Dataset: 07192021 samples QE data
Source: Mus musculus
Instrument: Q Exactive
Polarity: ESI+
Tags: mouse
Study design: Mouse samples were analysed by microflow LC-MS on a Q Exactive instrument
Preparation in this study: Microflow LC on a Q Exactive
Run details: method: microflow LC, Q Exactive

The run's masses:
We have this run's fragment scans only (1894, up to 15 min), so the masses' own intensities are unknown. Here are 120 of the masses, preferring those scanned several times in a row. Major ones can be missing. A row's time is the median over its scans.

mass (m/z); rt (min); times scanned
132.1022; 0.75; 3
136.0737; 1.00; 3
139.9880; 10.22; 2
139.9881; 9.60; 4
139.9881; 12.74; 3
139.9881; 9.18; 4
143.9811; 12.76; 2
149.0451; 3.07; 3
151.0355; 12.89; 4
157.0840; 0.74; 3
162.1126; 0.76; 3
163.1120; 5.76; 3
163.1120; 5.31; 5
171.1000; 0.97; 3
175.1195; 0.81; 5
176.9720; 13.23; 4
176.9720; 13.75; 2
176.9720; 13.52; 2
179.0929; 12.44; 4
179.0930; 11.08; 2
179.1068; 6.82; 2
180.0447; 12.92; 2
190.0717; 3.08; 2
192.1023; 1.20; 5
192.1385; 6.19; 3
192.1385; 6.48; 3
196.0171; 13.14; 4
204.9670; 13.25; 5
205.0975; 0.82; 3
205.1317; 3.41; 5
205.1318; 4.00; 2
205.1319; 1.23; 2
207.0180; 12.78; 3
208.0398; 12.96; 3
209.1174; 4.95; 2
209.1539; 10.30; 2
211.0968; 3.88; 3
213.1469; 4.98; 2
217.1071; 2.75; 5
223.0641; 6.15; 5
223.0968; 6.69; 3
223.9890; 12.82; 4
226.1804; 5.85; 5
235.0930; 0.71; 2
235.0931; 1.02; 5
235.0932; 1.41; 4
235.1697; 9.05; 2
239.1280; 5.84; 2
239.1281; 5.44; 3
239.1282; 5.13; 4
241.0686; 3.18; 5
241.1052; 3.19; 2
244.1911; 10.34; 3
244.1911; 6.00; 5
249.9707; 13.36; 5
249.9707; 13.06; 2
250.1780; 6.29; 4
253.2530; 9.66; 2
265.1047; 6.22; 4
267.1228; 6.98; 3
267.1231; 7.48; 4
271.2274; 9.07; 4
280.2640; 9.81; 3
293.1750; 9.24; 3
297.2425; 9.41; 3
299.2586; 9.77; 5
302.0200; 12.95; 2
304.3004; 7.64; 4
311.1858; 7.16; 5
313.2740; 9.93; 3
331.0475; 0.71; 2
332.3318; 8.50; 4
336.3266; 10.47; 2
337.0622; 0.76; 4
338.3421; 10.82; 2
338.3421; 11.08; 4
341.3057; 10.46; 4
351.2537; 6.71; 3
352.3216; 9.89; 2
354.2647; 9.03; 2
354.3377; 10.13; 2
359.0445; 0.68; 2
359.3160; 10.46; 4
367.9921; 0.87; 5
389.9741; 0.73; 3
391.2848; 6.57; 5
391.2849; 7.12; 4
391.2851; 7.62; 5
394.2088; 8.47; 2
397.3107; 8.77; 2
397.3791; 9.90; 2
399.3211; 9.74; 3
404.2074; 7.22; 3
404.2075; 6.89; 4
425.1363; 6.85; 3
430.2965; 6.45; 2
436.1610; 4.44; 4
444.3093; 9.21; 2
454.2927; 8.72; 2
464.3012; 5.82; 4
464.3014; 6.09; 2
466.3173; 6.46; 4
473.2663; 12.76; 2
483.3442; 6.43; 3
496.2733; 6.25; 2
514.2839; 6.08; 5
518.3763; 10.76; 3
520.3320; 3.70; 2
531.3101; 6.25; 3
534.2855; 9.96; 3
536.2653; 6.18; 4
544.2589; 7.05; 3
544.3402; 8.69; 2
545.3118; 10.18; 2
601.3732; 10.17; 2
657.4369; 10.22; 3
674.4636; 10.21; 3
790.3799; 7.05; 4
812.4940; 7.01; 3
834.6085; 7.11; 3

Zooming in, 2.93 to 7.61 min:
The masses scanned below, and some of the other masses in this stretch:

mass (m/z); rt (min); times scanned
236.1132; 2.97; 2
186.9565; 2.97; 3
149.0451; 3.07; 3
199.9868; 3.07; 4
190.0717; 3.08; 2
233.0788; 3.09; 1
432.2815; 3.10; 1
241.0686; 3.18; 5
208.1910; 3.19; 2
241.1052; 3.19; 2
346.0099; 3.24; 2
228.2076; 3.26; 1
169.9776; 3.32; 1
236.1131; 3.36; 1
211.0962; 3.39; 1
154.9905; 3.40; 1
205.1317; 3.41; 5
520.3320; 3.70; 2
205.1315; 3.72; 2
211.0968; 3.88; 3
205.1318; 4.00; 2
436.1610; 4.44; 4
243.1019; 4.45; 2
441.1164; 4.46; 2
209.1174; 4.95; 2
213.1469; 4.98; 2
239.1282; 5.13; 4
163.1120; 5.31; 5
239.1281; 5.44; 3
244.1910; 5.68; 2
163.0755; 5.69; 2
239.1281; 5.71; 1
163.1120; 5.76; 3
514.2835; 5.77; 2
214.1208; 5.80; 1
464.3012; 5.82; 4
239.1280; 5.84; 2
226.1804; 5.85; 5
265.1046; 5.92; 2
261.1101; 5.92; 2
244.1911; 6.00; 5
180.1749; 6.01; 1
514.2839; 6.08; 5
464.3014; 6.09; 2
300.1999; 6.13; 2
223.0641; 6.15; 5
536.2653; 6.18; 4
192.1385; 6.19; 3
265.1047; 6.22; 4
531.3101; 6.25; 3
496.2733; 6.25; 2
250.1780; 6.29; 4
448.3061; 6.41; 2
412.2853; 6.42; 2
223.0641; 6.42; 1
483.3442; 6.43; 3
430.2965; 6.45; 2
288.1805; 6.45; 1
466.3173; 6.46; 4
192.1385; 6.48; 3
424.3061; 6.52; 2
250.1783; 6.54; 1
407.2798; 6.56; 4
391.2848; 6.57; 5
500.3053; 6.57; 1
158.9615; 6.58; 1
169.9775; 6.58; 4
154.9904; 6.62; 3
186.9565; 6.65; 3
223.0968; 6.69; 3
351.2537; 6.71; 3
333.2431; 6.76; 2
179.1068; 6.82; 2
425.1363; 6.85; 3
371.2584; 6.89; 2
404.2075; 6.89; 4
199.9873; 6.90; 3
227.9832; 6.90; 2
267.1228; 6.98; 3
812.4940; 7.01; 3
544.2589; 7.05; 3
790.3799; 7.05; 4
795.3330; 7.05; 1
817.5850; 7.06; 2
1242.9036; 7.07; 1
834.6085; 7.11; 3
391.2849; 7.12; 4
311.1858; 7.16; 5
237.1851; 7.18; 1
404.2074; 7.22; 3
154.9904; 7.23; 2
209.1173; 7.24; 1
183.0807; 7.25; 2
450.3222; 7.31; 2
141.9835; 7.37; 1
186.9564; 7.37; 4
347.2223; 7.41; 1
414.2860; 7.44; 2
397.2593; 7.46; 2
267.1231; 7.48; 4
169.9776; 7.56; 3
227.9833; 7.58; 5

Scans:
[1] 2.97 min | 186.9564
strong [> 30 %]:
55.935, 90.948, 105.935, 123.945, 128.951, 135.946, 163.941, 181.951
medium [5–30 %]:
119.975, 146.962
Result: Likely inorganic or metal-containing ion.

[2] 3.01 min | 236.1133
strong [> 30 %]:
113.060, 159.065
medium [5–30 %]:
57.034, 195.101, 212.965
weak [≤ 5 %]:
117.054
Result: [M+NH4]+ of C9H14O6; best candidate, uncertain: triacetin, CC(=O)OCC(COC(C)=O)OC(C)=O.
Assigned peaks:
  57.034 C3H5O+
  113.060 C6H9O2+
  159.065 C7H11O4+
Possible structures for C9H14O6 [M+NH4]+ (probability):
  triacetin, CC(=O)OCC(COC(C)=O)OC(C)=O: 0.63
  1,1-diacetyloxypropan-2-yl acetate, CC(=O)OC(C)C(OC(C)=O)OC(C)=O: 0.10
  3,3-diacetyloxypropyl acetate, CC(=O)OCCC(OC(C)=O)OC(C)=O: 0.03
  none of these: 0.24

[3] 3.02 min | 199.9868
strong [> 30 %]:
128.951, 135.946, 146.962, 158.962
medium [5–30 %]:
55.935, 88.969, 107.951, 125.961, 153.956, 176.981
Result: Likely inorganic or metal-containing ion.

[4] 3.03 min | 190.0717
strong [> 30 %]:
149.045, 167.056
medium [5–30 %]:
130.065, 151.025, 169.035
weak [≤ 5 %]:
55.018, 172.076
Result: Likely siloxane background ion.

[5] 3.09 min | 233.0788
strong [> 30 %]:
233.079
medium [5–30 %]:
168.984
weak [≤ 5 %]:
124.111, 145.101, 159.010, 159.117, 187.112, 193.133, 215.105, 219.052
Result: Ion formula C11H14NaO4+; adduct and structure open. This ion alone may not settle the call.

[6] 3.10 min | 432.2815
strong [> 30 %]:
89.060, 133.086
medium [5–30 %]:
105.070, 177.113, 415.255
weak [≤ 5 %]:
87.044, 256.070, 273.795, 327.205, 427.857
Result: [M+NH4]+ of C18H38O10, probably Nonaethylene glycol, OCCOCCOCCOCCOCCOCCOCCOCCOCCO.
Assigned peaks:
  89.060 C4H9O2+
  105.070 C8H9+
  133.086 C6H13O3+
  177.113 C8H17O4+
  415.255 C18H39O10+
Possible structures for C18H38O10 [M+NH4]+ (probability):
  Nonaethylene glycol, OCCOCCOCCOCCOCCOCCOCCOCCOCCO: 0.88
  none of these: 0.12

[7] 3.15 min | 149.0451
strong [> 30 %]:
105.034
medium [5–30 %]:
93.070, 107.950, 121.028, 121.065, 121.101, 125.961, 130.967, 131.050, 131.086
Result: No formula scored well. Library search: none.

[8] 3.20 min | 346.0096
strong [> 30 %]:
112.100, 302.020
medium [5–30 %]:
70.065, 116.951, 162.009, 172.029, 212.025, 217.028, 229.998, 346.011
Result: Likely iron adduct ion: FeC10H14N2O8+. This scan alone may not settle the call.

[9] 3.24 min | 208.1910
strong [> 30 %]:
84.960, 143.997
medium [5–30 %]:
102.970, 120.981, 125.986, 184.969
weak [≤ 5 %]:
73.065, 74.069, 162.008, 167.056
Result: Best ion formula, uncertain: C10H26NO3+. This spectrum alone may not be enough to confirm it. Much of the strong signal is not assigned to this ion.

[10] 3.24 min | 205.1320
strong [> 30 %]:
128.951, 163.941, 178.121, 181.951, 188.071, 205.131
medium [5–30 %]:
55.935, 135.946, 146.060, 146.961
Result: Ion formula C10H18N2NaO+; adduct and structure open. This ion alone may not settle the call. Much of the strong signal is not assigned to this ion.

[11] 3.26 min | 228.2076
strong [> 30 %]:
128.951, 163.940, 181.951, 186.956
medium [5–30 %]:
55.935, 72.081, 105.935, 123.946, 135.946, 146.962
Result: Likely inorganic or metal-containing ion. This scan alone may not settle the call.

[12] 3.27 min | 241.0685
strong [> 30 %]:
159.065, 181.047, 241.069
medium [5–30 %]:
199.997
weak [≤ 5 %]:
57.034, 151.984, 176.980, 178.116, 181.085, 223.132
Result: [M+Na]+ of C9H14O6, probably triacetin, CC(=O)OCC(COC(C)=O)OC(C)=O. Likely class: Glycerolipids. This scan alone may not settle the call.
Assigned peaks:
  57.034 C3H5O+
  159.065 C7H11O4+
  181.047 C7H10NaO4+
  241.069 C9H14NaO6+ (precursor)
Possible structures for C9H14O6 [M+Na]+ (probability):
  triacetin, CC(=O)OCC(COC(C)=O)OC(C)=O: 0.84
  none of these: 0.16

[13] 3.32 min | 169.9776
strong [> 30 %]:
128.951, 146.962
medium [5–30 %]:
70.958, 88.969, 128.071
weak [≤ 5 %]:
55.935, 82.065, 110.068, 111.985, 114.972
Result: Likely inorganic or metal-containing ion.

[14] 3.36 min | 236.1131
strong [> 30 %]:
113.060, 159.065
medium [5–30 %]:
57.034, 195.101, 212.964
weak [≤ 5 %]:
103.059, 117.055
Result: [M+NH4]+ of C9H14O6; best candidate, uncertain: triacetin, CC(=O)OCC(COC(C)=O)OC(C)=O.
Assigned peaks:
  57.034 C3H5O+
  113.060 C6H9O2+
  159.065 C7H11O4+
Possible structures for C9H14O6 [M+NH4]+ (probability):
  triacetin, CC(=O)OCC(COC(C)=O)OC(C)=O: 0.63
  1,1-diacetyloxypropan-2-yl acetate, CC(=O)OC(C)C(OC(C)=O)OC(C)=O: 0.10
  3,3-diacetyloxypropyl acetate, CC(=O)OCCC(OC(C)=O)OC(C)=O: 0.03
  none of these: 0.24

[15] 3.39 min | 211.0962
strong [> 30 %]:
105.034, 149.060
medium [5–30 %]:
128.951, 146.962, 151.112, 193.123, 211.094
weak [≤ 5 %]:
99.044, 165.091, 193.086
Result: [M+H]+ of C11H14O4; best candidate, uncertain: 2-(2-Hydroxyethoxy)ethyl benzoate, O=C(OCCOCCO)c1ccccc1.
Assigned peaks:
  99.044 C5H7O2+
  105.034 C7H5O+
  149.060 C9H9O2+
  165.091 C10H13O2+
  193.086 C11H13O3+
  211.094 C11H15O4+ (precursor)
Possible structures for C11H14O4 [M+H]+ (probability):
  2-(2-Hydroxyethoxy)ethyl benzoate, O=C(OCCOCCO)c1ccccc1: 0.55
  none of these: 0.45

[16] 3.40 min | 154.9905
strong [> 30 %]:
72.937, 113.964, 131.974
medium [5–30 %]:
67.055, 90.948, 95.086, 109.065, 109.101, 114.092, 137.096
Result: Likely iron adduct ion: FeC4H7N2O+.

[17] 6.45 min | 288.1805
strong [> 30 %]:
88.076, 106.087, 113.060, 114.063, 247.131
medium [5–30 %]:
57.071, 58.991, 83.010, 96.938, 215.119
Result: Best ion formula, uncertain: C14H26NO5+. This spectrum alone may not be enough to confirm it.
Assigned peaks:
  57.071 C4H9+
  88.076 C4H10NO+
  106.087 C4H12NO2+
  113.060 C6H9O2+

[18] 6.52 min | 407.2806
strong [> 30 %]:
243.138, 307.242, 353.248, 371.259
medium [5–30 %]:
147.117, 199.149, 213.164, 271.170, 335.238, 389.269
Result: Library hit: 3-alpha-7-beta-12-keto; C24H38O5; [M+H]+; CC(CCC(=O)O)C1CCC2C3C(O)CC4CC(O)CCC4(C)C3CC(=O)C12C. A positional isomer or stereoisomer could give the same spectrum.
Assigned peaks:
  147.117 C11H15+
  199.149 C15H19+
  213.164 C16H21+
  307.242 C23H31+
  335.238 C24H31O+
  353.248 C24H33O2+
  371.259 C24H35O3+
  389.269 C24H37O4+

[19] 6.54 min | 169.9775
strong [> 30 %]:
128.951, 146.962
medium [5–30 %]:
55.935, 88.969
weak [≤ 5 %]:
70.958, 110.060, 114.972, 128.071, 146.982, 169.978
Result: Likely inorganic or metal-containing ion.

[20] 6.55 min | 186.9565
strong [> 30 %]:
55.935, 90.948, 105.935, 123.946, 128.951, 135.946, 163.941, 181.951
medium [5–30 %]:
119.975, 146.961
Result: Likely inorganic or metal-containing ion.

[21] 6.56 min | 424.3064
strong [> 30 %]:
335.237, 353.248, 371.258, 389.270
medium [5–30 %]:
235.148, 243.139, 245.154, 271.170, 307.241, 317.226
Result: Appears at about the same time as scan 18, and together they fit one molecule, C24H38O5, as [M+H]+ there and [M+NH4]+ here. Without that clue: [M+NH4]+ of C24H38O5; best candidate, uncertain: 7-Ketodeoxycholic acid, CC(CCC(=O)O)C1CCC2C3C(=O)CC4CC(O)CCC4(C)C3CC(O)C12C.
Assigned peaks:
  307.241 C23H31+
  335.237 C24H31O+
  353.248 C24H33O2+
  371.258 C24H35O3+
  389.270 C24H37O4+
Possible structures for C24H38O5 [M+NH4]+ (probability):
  7-Ketodeoxycholic acid, CC(CCC(=O)O)C1CCC2C3C(=O)CC4CC(O)CCC4(C)C3CC(O)C12C: 0.65
  none of these: 0.35

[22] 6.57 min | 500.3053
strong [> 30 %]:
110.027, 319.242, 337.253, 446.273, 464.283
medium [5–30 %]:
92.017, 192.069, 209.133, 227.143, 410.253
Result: [M+H]+ of C26H45NO6S; best candidate, uncertain: CC(CCC(=O)NCCS(=O)O)C1CCC2C3C(O)CC4CC(O)CCC4(C)C3CC(O)C12C.
Assigned peaks:
  92.017 C2H6NOS+
  110.027 C2H8NO2S+
  192.069 C7H14NO3S+
  209.133 C16H17+
  227.143 C16H19O+
  319.242 C24H31+
  337.253 C24H33O+
  446.273 C26H40NO3S+
  464.283 C26H42NO4S+
Possible structures for C26H45NO6S [M+H]+ (probability):
  CC(CCC(=O)NCCS(=O)O)C1CCC2C3C(O)CC4CC(O)CCC4(C)C3CC(O)C12C: 0.69
  none of these: 0.31

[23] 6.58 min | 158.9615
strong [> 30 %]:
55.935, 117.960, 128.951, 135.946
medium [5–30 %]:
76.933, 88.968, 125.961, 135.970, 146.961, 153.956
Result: Likely salt cluster ion.

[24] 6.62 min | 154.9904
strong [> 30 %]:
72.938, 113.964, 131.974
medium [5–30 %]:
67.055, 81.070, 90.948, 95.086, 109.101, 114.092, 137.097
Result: Likely iron adduct ion: FeC4H7N2O+.

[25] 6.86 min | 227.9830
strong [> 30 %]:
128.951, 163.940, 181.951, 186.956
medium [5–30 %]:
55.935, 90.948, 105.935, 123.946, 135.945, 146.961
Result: Likely inorganic or metal-containing ion.

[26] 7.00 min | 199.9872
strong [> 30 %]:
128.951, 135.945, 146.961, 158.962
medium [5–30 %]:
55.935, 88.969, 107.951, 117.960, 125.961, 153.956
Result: Likely inorganic or metal-containing ion.

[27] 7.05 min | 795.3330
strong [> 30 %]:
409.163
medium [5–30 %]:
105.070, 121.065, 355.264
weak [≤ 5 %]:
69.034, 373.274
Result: Ion C44H52NaO12+, likely [2M+Na]+ of C22H26O6; structure open. This ion alone may not settle the call.
Assigned peaks:
  105.070 C8H9+
  121.065 C8H9O+
  355.264 C24H35O2+
  409.163 C22H26NaO6+

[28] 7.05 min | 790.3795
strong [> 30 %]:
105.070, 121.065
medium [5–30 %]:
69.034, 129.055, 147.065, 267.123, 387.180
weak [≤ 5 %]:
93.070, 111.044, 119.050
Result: Comes out with scan 27, and the two masses fit one molecule, C22H26O6, as [2M+Na]+ there and [2M+NH4]+ here. So this ion is probably C44H56NO12+.
Assigned peaks:
  69.034 C4H5O+
  105.070 C8H9+
  121.065 C8H9O+
  129.055 C6H9O3+
  147.065 C6H11O4+
  267.123 C14H19O5+
  387.180 C22H27O6+

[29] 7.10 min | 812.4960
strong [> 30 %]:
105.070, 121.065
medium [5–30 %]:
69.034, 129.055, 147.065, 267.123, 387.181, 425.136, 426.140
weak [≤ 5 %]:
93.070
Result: Low-mass fragments fit 129.055 C6H9O3+, 121.065 C8H9O+, 105.070 C8H9+, 69.034 C4H5O+. No formula scored well. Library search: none.

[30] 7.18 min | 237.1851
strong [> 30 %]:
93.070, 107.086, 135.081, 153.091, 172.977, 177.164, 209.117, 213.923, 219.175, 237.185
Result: Ion formula C15H25O2+; adduct and structure open.
Assigned peaks:
  93.070 C7H9+
  107.086 C8H11+
  135.081 C9H11O+
  153.091 C9H13O2+
  177.164 C13H21+
  219.175 C15H23O+
  237.185 C15H25O2+ (precursor)

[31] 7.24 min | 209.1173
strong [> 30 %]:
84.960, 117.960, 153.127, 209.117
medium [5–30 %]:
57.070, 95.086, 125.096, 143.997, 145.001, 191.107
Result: Best ion formula, uncertain: C12H17O3+.

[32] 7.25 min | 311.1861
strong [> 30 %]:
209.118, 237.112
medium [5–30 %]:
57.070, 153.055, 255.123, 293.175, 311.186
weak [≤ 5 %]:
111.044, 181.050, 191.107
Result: Ion C17H27O5+, likely [M+H]+ of C17H26O5; structure open.
Assigned peaks:
  57.070 C4H9+
  153.055 C8H9O3+
  209.118 C12H17O3+
  237.112 C13H17O4+
  255.123 C13H19O5+
  293.175 C17H25O4+
  311.186 C17H27O5+ (precursor)

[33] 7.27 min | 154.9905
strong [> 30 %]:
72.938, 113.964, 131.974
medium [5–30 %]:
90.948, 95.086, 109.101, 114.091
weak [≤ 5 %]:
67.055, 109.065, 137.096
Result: Likely iron adduct ion: FeC4H7N2O+.

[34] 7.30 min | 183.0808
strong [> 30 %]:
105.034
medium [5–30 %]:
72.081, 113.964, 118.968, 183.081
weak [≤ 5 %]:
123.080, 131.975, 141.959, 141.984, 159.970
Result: [M+H]+ of C13H10O, probably Benzophenone, O=C(c1ccccc1)c1ccccc1. Likely class: Benzene and substituted derivatives. This scan alone may not settle the call.
Assigned peaks:
  105.034 C7H5O+ benzoyl
  183.081 C13H11O+ (precursor)
Possible structures for C13H10O [M+H]+ (probability):
  Benzophenone, O=C(c1ccccc1)c1ccccc1: 0.88
  none of these: 0.12

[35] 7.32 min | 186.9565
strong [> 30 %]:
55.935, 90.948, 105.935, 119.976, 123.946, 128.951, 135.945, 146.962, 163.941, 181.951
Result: Likely inorganic or metal-containing ion.

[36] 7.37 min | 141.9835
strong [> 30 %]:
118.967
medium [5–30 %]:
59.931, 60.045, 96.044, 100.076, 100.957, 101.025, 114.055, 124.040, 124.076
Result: No formula scored well. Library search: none.

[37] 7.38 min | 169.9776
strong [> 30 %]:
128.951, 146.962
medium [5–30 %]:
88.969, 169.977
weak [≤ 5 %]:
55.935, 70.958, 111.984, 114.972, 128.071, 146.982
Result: Likely inorganic or metal-containing ion.

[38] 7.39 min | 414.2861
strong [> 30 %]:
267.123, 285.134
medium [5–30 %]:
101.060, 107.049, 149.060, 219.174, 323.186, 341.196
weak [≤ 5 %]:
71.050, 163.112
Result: Ion formula C22H40NO6+; adduct and structure open. Much of the strong signal is not assigned to this ion.

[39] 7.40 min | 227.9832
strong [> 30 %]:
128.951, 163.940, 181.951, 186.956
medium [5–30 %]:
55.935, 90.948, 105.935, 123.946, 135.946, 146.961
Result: Likely inorganic or metal-containing ion.

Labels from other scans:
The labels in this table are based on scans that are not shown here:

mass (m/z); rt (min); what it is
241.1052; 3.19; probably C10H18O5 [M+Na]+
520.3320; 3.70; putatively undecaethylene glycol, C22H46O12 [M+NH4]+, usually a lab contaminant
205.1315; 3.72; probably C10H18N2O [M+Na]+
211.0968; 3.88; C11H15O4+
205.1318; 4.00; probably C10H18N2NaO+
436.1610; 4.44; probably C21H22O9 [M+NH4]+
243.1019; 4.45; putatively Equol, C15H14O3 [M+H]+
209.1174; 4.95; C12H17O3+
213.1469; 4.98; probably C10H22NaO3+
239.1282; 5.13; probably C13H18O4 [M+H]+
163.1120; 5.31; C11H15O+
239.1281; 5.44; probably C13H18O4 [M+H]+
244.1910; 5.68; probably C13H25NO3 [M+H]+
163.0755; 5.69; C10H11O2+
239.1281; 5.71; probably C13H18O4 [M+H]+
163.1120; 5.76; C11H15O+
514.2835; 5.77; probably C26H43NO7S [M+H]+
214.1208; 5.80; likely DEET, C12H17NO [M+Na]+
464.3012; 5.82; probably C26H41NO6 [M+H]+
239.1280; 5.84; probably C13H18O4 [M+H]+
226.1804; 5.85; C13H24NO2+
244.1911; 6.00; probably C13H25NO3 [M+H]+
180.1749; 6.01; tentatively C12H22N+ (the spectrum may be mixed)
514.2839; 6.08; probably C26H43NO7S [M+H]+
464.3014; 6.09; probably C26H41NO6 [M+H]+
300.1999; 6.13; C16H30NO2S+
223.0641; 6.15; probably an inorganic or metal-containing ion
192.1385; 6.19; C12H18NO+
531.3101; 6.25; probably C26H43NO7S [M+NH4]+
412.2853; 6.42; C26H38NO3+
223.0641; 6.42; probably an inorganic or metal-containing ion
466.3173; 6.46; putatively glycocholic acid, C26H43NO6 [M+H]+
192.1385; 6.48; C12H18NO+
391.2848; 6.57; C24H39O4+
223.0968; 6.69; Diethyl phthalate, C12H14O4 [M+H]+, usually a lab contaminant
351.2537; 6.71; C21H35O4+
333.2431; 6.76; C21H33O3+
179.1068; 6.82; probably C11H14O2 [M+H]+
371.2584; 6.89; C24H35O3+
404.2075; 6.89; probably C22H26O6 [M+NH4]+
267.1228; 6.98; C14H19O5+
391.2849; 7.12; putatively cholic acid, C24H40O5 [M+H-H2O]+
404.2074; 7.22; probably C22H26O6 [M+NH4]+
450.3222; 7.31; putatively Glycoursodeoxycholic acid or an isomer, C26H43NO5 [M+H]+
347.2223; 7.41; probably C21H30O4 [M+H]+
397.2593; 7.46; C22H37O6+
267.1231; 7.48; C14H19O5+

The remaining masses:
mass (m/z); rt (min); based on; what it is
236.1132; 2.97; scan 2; tentatively triacetin, C9H14O6 [M+NH4]+
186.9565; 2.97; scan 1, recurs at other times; probably an inorganic or metal-containing ion (perhaps background, or a peak's tail)
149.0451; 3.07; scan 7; unknown
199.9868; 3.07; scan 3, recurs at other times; probably an inorganic or metal-containing ion (perhaps background, or a peak's tail)
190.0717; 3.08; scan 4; probably a siloxane background ion
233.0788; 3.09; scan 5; probably C11H14NaO4+
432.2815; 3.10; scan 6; likely Nonaethylene glycol, C18H38O10 [M+NH4]+, usually a lab contaminant
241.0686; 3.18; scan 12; likely triacetin, C9H14O6 [M+Na]+
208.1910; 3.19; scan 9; tentatively C10H26NO3+ (the spectrum may be mixed)
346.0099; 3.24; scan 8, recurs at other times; probably an iron adduct ion (perhaps background, or a peak's tail)
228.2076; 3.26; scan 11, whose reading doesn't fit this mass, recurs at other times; unknown (perhaps background, or a peak's tail)
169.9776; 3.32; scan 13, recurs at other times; probably an inorganic or metal-containing ion (perhaps background, or a peak's tail)
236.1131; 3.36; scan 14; tentatively triacetin, C9H14O6 [M+NH4]+
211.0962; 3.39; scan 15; tentatively 2-(2-Hydroxyethoxy)ethyl benzoate, C11H14O4 [M+H]+, usually a lab contaminant
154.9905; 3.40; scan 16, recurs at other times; probably an iron adduct ion (perhaps background, or a peak's tail)
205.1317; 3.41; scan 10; probably C10H18N2NaO+ (the spectrum may be mixed)
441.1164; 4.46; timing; probably [M+Na]+ of the molecule that gives 436.1610 (C21H22O9)
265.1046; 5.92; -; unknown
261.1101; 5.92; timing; probably [M+Na]+ of the molecule that gives 239.1280 (C13H18O4)
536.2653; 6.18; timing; probably [M+Na]+ of the molecule that gives 531.3101 (C26H43NO7S)
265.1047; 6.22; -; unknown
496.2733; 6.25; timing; probably [M+H-H2O]+ of the molecule that gives 531.3101 (C26H43NO7S)
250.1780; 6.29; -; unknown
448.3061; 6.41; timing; probably [M+H-H2O]+ of the molecule that gives 466.3173 (putatively glycocholic acid)
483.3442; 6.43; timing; probably [M+NH4]+ of the molecule that gives 466.3173 (putatively glycocholic acid)
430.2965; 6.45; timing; probably [M+H-2H2O]+ of the molecule that gives 466.3173 (putatively glycocholic acid)
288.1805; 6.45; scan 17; tentatively C14H26NO5+
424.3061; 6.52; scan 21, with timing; tentatively 7-Ketodeoxycholic acid, C24H38O5 [M+NH4]+, though it may just be [M+NH4]+ of the molecule that gives 407.2798 (putatively 3-alpha-7-beta-12-keto)
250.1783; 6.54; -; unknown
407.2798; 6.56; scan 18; putatively 3-alpha-7-beta-12-keto, C24H38O5 [M+H]+
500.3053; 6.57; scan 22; tentatively CC(CCC(=O)NCCS(=O)O)C1CCC2C3C(O)CC4CC(O)CCC4(C)C3CC(O)C12C, C26H45NO6S [M+H]+
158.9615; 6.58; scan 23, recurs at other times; probably a salt cluster ion (perhaps background, or a peak's tail)
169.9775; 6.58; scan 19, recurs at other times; probably an inorganic or metal-containing ion (perhaps background, or a peak's tail)
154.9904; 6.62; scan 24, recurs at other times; probably an iron adduct ion (perhaps background, or a peak's tail)
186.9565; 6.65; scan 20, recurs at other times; probably an inorganic or metal-containing ion (perhaps background, or a peak's tail)
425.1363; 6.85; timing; probably [M+K]+ of the molecule that gives 404.2075 (C22H26O6)
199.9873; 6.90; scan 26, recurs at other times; probably an inorganic or metal-containing ion (perhaps background, or a peak's tail)
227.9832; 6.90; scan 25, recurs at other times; probably an inorganic or metal-containing ion (perhaps background, or a peak's tail)
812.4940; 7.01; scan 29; unknown
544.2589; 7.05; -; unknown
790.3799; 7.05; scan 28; probably C22H26O6 [2M+NH4]+
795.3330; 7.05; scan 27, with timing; probably [2M+Na]+ of the molecule that gives 790.3799 (C22H26O6)
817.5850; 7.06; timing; probably [2M+H]+ of the molecule that gives 391.2849 (putatively cholic acid)
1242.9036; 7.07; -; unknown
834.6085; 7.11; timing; probably [2M+NH4]+ of the molecule that gives 391.2849 (putatively cholic acid)
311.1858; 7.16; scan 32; probably C17H26O5 [M+H]+
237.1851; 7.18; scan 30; C15H25O2+
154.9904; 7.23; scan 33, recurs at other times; probably an iron adduct ion (perhaps background, or a peak's tail)
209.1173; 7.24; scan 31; tentatively C12H17O3+
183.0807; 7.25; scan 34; likely Benzophenone, C13H10O [M+H]+, usually a lab contaminant
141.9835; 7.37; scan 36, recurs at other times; unknown (perhaps background, or a peak's tail)
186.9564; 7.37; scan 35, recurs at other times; probably an inorganic or metal-containing ion (perhaps background, or a peak's tail)
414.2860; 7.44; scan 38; probably C22H40NO6+ (the spectrum may be mixed)
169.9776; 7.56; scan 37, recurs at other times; probably an inorganic or metal-containing ion (perhaps background, or a peak's tail)
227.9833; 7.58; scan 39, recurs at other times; probably an inorganic or metal-containing ion (perhaps background, or a peak's tail)

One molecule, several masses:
- At 4.44 min, 2 masses probably come from one molecule, C21H22O9: 436.1610 [M+NH4]+ and 441.1164 [M+Na]+.
- At 5.84 min, 2 masses probably come from one molecule, C13H18O4: 239.1280 [M+H]+ and 261.1101 [M+Na]+.
- At 6.25 min, 3 masses probably come from one molecule, C26H43NO7S: 531.3101 [M+NH4]+, 536.2653 [M+Na]+ and 496.2733 [M+H-H2O]+.
- At 6.46 min, 4 masses probably come from one molecule, putatively glycocholic acid (C26H43NO6): 466.3173 [M+H]+, 483.3442 [M+NH4]+, 448.3061 [M+H-H2O]+ and 430.2965 [M+H-2H2O]+.
- At 6.89 min, 2 masses probably come from one molecule, C22H26O6: 404.2075 [M+NH4]+ and 425.1363 [M+K]+.
- At 7.05 min, 2 masses probably come from one molecule, C22H26O6: 790.3799 [2M+NH4]+ and 795.3330 [2M+Na]+.
- At 7.12 min, 3 masses probably come from one molecule, putatively cholic acid (C24H40O5): 391.2849 [M+H-H2O]+, 817.5850 [2M+H]+ and 834.6085 [2M+NH4]+.